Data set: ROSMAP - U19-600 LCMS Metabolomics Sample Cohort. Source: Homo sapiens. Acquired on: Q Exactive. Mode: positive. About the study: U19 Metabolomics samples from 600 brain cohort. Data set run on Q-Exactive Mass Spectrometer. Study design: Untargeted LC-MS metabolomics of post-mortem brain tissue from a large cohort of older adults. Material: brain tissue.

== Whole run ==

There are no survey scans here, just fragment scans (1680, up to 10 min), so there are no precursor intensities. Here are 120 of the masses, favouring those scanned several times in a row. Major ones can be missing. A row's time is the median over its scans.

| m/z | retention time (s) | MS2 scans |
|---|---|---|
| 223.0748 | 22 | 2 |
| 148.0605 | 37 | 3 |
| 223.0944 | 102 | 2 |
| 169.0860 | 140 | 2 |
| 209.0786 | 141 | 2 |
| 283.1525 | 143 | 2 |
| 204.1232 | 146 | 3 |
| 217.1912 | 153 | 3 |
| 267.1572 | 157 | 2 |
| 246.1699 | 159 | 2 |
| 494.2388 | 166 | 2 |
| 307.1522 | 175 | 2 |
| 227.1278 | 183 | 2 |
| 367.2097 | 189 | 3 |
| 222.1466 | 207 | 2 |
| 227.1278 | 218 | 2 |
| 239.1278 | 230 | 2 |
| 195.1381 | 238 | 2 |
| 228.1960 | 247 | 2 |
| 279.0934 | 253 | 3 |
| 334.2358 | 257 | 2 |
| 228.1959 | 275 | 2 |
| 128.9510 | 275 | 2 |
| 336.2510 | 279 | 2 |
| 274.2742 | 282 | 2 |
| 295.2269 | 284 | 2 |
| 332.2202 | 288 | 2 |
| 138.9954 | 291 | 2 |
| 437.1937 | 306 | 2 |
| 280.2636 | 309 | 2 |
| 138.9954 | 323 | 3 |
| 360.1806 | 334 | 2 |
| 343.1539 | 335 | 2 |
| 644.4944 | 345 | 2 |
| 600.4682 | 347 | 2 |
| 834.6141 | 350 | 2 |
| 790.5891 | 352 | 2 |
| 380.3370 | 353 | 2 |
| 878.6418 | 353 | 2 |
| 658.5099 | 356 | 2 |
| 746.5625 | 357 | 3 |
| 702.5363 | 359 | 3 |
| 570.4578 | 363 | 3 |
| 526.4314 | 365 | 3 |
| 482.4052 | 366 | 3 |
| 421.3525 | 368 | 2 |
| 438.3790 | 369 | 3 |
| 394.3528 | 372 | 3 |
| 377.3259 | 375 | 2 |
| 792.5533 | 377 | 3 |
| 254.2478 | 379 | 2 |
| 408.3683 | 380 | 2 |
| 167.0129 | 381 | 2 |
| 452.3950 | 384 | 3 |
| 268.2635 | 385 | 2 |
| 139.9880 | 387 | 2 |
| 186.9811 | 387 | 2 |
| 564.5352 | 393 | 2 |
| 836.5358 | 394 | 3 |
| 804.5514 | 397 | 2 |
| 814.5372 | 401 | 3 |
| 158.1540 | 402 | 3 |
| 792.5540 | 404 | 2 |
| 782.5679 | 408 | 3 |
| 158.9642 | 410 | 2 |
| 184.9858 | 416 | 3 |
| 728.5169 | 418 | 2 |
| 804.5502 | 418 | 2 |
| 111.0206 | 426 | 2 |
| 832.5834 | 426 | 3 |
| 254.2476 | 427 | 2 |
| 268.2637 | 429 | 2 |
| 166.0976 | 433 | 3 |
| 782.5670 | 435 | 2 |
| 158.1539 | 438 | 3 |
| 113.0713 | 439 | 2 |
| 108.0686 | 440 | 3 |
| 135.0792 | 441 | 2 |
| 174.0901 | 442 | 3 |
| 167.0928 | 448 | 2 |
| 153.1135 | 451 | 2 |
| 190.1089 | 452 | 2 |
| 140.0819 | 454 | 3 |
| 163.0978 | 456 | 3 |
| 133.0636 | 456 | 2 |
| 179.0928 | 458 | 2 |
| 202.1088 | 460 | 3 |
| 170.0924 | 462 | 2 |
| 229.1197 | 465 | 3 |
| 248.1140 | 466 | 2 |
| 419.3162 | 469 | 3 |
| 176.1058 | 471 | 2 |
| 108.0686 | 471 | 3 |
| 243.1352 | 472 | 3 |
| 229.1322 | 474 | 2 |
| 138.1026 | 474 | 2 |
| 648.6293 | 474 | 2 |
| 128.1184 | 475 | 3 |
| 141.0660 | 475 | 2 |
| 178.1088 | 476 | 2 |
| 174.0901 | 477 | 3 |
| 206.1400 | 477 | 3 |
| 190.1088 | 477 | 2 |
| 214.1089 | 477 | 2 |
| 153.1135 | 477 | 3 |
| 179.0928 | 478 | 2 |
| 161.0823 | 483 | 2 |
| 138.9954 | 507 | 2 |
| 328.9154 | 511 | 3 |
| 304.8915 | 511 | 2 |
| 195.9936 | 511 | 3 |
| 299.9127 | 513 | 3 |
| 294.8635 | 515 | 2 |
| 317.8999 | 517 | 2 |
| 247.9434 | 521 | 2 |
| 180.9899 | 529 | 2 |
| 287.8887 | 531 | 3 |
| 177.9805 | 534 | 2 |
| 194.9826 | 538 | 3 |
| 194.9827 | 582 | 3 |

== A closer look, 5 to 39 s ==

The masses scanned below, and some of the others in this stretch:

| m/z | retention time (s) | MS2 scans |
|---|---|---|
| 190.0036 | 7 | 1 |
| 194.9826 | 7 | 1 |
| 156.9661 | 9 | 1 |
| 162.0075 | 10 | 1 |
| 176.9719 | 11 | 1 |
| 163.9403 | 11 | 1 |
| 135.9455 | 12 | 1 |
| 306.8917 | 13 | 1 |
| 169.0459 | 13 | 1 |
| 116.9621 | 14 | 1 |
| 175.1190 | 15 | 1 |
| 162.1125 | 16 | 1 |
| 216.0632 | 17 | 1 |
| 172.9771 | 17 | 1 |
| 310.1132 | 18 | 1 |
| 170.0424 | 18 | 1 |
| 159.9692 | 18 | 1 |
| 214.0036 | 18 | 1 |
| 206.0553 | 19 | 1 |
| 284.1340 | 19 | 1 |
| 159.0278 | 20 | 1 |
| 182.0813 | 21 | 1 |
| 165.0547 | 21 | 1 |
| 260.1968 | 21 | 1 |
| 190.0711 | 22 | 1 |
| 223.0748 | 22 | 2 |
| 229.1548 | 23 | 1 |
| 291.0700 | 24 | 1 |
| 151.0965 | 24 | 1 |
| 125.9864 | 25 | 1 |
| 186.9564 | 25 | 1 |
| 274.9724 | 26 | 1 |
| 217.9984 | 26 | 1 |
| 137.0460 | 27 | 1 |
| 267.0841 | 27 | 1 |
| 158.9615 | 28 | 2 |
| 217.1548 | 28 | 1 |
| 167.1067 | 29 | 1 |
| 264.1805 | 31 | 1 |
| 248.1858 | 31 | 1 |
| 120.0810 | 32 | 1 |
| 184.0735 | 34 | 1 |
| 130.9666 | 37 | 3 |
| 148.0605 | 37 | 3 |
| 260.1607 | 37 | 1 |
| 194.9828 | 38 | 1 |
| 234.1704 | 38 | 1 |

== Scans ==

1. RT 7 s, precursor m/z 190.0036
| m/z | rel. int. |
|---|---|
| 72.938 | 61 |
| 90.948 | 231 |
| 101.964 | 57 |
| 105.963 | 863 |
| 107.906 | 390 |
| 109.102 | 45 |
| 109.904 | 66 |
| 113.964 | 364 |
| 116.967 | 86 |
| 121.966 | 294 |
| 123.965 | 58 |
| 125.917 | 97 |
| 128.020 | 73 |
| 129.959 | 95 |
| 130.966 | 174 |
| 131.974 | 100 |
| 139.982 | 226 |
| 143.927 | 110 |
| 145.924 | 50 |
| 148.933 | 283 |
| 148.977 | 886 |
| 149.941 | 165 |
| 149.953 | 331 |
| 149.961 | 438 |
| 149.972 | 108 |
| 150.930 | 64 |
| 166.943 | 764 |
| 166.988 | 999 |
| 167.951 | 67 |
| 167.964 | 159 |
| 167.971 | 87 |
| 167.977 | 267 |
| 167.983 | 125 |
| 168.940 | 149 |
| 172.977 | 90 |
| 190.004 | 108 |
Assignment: Reads as inorganic or metal-containing ion.

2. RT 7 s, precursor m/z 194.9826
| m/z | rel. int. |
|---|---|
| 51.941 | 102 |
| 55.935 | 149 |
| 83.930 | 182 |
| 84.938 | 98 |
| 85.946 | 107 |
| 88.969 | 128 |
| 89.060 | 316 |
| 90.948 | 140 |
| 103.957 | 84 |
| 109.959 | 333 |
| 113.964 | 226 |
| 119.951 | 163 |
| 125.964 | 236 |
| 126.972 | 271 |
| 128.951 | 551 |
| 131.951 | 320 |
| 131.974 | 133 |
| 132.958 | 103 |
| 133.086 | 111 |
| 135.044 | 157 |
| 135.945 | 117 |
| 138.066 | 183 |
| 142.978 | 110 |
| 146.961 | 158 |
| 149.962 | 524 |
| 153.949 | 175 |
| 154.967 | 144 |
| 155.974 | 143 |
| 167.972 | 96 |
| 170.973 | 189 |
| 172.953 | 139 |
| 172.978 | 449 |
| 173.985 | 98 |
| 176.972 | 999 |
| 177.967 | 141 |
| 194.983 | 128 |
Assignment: Reads as inorganic or metal-containing ion.

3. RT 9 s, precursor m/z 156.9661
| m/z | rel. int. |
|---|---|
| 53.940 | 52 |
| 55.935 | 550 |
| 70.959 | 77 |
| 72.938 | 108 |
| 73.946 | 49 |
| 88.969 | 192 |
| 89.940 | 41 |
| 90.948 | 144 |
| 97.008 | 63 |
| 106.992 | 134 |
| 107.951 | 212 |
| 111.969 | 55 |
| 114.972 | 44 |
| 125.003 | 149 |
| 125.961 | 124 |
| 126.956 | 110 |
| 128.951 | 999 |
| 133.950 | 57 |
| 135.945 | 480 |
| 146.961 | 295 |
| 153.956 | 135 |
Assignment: Reads as inorganic or metal-containing ion.

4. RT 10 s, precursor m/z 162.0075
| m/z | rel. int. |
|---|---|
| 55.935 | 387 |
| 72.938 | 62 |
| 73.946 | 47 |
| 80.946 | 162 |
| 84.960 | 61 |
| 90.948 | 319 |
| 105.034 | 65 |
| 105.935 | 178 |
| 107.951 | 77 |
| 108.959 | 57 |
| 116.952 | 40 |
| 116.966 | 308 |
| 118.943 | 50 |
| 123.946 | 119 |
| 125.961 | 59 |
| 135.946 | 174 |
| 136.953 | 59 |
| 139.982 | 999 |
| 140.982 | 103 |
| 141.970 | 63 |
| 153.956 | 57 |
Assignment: Reads as inorganic or metal-containing ion.

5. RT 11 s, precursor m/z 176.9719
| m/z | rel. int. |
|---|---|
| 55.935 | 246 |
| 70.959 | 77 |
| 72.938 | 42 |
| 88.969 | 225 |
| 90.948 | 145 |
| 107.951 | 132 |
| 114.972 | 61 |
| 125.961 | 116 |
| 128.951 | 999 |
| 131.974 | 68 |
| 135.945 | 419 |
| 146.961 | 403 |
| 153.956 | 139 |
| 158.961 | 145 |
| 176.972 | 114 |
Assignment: Reads as inorganic or metal-containing ion.

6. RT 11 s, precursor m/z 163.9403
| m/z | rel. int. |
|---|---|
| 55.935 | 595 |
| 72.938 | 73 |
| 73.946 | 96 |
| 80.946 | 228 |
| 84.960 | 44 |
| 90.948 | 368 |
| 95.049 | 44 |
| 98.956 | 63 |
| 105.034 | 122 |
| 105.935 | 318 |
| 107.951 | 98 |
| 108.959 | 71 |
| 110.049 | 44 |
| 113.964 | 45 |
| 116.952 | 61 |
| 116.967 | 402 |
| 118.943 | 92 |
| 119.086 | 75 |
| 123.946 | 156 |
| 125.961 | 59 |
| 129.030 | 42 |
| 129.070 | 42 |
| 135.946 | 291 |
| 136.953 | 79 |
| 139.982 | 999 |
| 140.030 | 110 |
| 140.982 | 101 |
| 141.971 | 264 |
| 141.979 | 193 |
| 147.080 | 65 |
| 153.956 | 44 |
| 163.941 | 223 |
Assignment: Reads as inorganic or metal-containing ion.

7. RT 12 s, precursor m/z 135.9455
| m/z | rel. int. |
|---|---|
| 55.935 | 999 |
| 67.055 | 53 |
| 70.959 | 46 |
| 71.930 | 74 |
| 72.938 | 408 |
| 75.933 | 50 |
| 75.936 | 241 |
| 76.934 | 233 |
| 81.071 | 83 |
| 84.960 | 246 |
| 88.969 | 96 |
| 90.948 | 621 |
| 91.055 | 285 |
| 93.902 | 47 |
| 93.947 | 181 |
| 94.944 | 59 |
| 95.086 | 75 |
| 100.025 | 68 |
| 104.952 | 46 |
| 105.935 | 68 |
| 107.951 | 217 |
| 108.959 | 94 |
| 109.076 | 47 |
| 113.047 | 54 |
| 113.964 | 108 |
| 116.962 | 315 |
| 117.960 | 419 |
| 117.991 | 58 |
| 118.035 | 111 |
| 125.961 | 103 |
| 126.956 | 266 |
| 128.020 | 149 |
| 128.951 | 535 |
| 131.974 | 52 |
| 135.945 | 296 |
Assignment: Reads as inorganic or metal-containing ion.

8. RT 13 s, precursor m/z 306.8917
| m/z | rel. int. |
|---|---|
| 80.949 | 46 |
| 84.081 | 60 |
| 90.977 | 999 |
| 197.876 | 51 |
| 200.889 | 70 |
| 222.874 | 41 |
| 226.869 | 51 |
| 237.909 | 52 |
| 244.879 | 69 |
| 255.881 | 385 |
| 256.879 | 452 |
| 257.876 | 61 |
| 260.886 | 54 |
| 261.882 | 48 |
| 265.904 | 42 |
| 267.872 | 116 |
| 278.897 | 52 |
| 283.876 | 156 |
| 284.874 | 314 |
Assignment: Reads as inorganic or metal-containing ion.

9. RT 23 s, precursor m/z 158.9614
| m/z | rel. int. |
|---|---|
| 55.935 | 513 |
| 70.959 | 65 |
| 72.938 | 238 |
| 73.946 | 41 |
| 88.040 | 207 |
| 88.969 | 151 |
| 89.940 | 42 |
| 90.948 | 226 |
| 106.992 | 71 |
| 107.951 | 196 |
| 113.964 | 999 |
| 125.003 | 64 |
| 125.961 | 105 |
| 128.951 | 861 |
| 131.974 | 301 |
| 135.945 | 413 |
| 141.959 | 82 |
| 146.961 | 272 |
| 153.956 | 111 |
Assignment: Reads as salt cluster ion.

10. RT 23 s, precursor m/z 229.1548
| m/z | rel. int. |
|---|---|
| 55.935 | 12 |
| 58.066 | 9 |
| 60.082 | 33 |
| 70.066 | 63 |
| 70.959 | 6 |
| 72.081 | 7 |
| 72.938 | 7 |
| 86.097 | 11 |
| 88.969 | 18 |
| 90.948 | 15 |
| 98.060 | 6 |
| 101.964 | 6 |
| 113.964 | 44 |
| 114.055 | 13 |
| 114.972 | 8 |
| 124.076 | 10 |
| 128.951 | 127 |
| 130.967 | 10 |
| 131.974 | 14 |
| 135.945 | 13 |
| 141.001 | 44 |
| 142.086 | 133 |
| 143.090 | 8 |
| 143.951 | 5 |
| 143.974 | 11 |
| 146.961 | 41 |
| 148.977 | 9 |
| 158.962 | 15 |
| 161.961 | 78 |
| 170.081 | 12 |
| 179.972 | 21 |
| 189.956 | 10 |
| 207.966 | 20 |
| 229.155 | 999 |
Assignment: Ion formula C11H21N2O3+; adduct and structure open. This scan alone may not settle the call.

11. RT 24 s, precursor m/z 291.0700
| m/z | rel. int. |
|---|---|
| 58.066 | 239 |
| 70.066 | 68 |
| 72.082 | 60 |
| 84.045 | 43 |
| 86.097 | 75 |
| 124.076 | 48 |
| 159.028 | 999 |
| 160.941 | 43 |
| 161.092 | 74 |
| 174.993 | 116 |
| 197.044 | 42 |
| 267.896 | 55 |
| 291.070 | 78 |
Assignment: [M+Na]+ of C10H12N4O5; a weak lead is Inosine, O=c1nc[nH]c2c1ncn2C1OC(CO)C(O)C1O or something close to it.
Peaks:
  m/z 291.070 precursor
  m/z 197.044 C8H6N4NaO+ (C2H6O4 lost)
  m/z 159.028 C5H4N4NaO+ (C5H8O4 lost)
  m/z 124.076 C7H10NO+ (C3H2N3NaO4 lost)
  m/z 84.045 C4H6NO+
  m/z 72.082 C4H10N+
  m/z 70.066 C4H8N+
  m/z 58.066 C3H8N+
Structure candidates for C10H12N4O5 [M+Na]+, most likely first:
  Inosine, O=c1nc[nH]c2c1ncn2C1OC(CO)C(O)C1O, p=0.30
  O=C1N=CN=C2C1C=NN2C1OC(CO)C(O)C1O, p=0.03
  not listed, p=0.67

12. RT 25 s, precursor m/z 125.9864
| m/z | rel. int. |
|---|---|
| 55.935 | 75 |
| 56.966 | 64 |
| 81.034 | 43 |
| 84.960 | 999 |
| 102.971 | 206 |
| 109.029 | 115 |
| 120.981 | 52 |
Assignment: Reads as calcium adduct ion (CaC3H4NO2+).

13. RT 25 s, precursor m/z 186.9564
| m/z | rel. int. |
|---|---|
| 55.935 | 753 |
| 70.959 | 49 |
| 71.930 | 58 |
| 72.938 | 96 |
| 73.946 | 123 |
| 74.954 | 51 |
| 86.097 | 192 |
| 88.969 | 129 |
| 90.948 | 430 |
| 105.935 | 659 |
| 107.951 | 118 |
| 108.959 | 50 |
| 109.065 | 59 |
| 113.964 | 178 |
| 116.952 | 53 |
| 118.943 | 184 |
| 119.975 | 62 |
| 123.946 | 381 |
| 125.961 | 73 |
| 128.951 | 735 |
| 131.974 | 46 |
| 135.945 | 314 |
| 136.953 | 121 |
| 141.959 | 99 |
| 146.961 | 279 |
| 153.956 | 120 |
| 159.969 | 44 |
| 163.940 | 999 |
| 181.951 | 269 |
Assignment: Reads as inorganic or metal-containing ion.

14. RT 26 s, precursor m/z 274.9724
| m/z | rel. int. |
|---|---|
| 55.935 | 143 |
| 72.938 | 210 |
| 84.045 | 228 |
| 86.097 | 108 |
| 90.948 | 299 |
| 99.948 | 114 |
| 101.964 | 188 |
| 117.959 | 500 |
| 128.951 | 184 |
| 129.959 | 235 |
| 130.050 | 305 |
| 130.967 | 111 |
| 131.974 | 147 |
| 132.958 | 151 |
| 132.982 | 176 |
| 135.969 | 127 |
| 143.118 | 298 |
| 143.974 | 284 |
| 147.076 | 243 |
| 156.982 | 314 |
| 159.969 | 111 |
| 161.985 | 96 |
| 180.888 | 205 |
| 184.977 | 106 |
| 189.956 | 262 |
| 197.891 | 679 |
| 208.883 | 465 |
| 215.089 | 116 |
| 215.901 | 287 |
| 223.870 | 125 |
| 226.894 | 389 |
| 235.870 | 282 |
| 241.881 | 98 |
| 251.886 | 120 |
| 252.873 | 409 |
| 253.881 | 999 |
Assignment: Reads as inorganic or metal-containing ion.

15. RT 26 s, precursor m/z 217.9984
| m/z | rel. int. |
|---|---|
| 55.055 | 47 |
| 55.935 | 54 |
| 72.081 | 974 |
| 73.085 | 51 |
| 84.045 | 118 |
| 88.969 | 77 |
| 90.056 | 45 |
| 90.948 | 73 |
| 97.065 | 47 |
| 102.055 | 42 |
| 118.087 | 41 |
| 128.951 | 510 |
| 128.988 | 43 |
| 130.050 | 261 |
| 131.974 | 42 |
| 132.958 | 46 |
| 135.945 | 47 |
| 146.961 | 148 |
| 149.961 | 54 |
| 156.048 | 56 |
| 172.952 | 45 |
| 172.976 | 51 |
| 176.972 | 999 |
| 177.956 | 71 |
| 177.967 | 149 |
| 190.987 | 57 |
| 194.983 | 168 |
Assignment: Reads as inorganic or metal-containing ion. This scan alone may not settle the call.

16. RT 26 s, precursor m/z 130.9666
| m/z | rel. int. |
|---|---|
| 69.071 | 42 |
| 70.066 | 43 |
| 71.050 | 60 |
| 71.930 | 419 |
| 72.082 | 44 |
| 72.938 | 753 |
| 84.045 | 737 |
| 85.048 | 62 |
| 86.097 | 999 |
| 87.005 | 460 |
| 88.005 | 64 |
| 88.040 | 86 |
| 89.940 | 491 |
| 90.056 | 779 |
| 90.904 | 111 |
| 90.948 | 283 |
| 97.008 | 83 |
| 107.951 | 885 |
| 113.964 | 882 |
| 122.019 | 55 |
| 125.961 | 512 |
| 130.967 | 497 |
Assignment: Reads as iron adduct ion (FeC2H5NO2+).

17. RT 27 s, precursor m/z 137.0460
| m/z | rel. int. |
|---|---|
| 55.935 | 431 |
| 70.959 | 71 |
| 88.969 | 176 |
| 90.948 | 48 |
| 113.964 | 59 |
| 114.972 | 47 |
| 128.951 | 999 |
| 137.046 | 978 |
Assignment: Ion formula C5H5N4O+; adduct and structure open. This scan alone may not settle the call. Much of the strong signal is not assigned to this ion.

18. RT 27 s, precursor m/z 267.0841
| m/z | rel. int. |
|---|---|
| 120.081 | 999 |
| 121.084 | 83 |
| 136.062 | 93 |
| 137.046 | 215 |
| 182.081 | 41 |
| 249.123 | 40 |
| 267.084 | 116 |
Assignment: By mass alone: 137.046 C5H5N4O+, 136.062 C5H6N5+, 120.081 C8H10N+. Often a marker: 120.081 (phenylalanine immonium); isomers are possible. Candidate ion formulas, none certain: C9H11N6O4+, score 0.12.

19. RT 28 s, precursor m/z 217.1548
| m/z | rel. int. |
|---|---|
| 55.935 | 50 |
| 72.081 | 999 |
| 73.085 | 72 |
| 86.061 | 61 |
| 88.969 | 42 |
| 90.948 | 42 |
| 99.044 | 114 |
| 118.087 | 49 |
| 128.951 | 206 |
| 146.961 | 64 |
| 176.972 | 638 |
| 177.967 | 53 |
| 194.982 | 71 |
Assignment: C10H21N2O3+; most likely C10H20N2O3 as [M+H]+. No structure assigned. This scan alone may not settle the call.
Peaks:
  m/z 118.087 C5H12NO2+ (C5H9NO lost)
  m/z 99.044 C5H7O2+ (C5H14N2O lost)
  m/z 86.061 C4H8NO+ (C6H13NO2 lost)
  m/z 72.081 C4H10N+ (C6H11NO3 lost)
Structure candidates for C10H20N2O3 [M+H]+, most likely first:
  Valylvaline, CC(C)C(N)C(=O)NC(C(=O)O)C(C)C, p=0.17
  not listed, p=0.83

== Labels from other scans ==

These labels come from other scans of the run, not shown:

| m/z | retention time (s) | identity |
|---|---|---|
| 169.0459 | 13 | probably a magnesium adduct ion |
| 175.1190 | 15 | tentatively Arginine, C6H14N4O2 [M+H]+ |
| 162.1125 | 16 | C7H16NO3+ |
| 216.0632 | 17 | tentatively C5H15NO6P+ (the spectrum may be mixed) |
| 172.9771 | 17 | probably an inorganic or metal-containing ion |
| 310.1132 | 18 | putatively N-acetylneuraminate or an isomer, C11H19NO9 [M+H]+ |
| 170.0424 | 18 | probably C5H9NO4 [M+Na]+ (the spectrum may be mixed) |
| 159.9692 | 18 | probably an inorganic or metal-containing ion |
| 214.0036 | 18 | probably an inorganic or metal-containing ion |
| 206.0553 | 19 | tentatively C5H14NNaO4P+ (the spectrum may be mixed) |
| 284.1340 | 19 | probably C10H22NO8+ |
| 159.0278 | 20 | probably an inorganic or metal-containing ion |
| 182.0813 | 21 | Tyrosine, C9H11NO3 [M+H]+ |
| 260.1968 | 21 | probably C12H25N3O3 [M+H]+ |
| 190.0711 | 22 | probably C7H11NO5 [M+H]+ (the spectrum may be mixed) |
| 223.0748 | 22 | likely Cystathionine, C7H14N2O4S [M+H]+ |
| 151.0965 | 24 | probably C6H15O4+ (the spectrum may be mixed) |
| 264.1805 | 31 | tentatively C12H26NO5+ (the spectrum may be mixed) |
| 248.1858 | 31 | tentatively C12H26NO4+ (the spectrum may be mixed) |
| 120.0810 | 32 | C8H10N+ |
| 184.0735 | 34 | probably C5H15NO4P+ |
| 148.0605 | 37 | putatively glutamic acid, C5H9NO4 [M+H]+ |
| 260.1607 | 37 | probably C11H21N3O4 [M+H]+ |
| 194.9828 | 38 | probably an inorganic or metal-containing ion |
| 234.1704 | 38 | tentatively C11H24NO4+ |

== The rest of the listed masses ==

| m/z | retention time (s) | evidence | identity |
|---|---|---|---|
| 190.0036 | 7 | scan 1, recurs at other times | probably an inorganic or metal-containing ion (perhaps background, or a peak's tail) |
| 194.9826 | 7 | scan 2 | probably an inorganic or metal-containing ion |
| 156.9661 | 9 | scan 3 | probably an inorganic or metal-containing ion |
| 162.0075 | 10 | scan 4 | probably an inorganic or metal-containing ion |
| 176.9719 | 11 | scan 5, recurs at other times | probably an inorganic or metal-containing ion (perhaps background, or a peak's tail) |
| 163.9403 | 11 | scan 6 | probably an inorganic or metal-containing ion |
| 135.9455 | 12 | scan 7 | probably an inorganic or metal-containing ion |
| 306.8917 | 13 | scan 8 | probably an inorganic or metal-containing ion |
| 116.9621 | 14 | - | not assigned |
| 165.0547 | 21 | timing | probably [M+H-NH3]+ of the molecule that gives 182.0813 (Tyrosine) |
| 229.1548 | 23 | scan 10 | probably C11H21N2O3+ |
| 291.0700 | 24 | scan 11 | tentatively Inosine or an isomer, C10H12N4O5 [M+Na]+ |
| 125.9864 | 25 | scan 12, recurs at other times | probably a calcium adduct ion (perhaps background, or a peak's tail) |
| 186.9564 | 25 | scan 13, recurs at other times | probably an inorganic or metal-containing ion (perhaps background, or a peak's tail) |
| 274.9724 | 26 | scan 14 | probably an inorganic or metal-containing ion |
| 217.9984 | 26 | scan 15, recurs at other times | probably an inorganic or metal-containing ion (perhaps background, or a peak's tail) |
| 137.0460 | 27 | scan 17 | probably C5H5N4O+ (the spectrum may be mixed) |
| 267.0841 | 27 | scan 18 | not assigned |
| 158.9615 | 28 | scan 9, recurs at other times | probably a salt cluster ion (perhaps background, or a peak's tail) |
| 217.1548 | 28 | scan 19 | probably C10H20N2O3 [M+H]+ |
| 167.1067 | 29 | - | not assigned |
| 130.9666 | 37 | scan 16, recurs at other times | probably an iron adduct ion (perhaps background, or a peak's tail) |

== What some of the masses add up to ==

- At 21 s, 2 masses probably come from one molecule, Tyrosine (C9H11NO3): 182.0813 [M+H]+ and 165.0547 [M+H-NH3]+.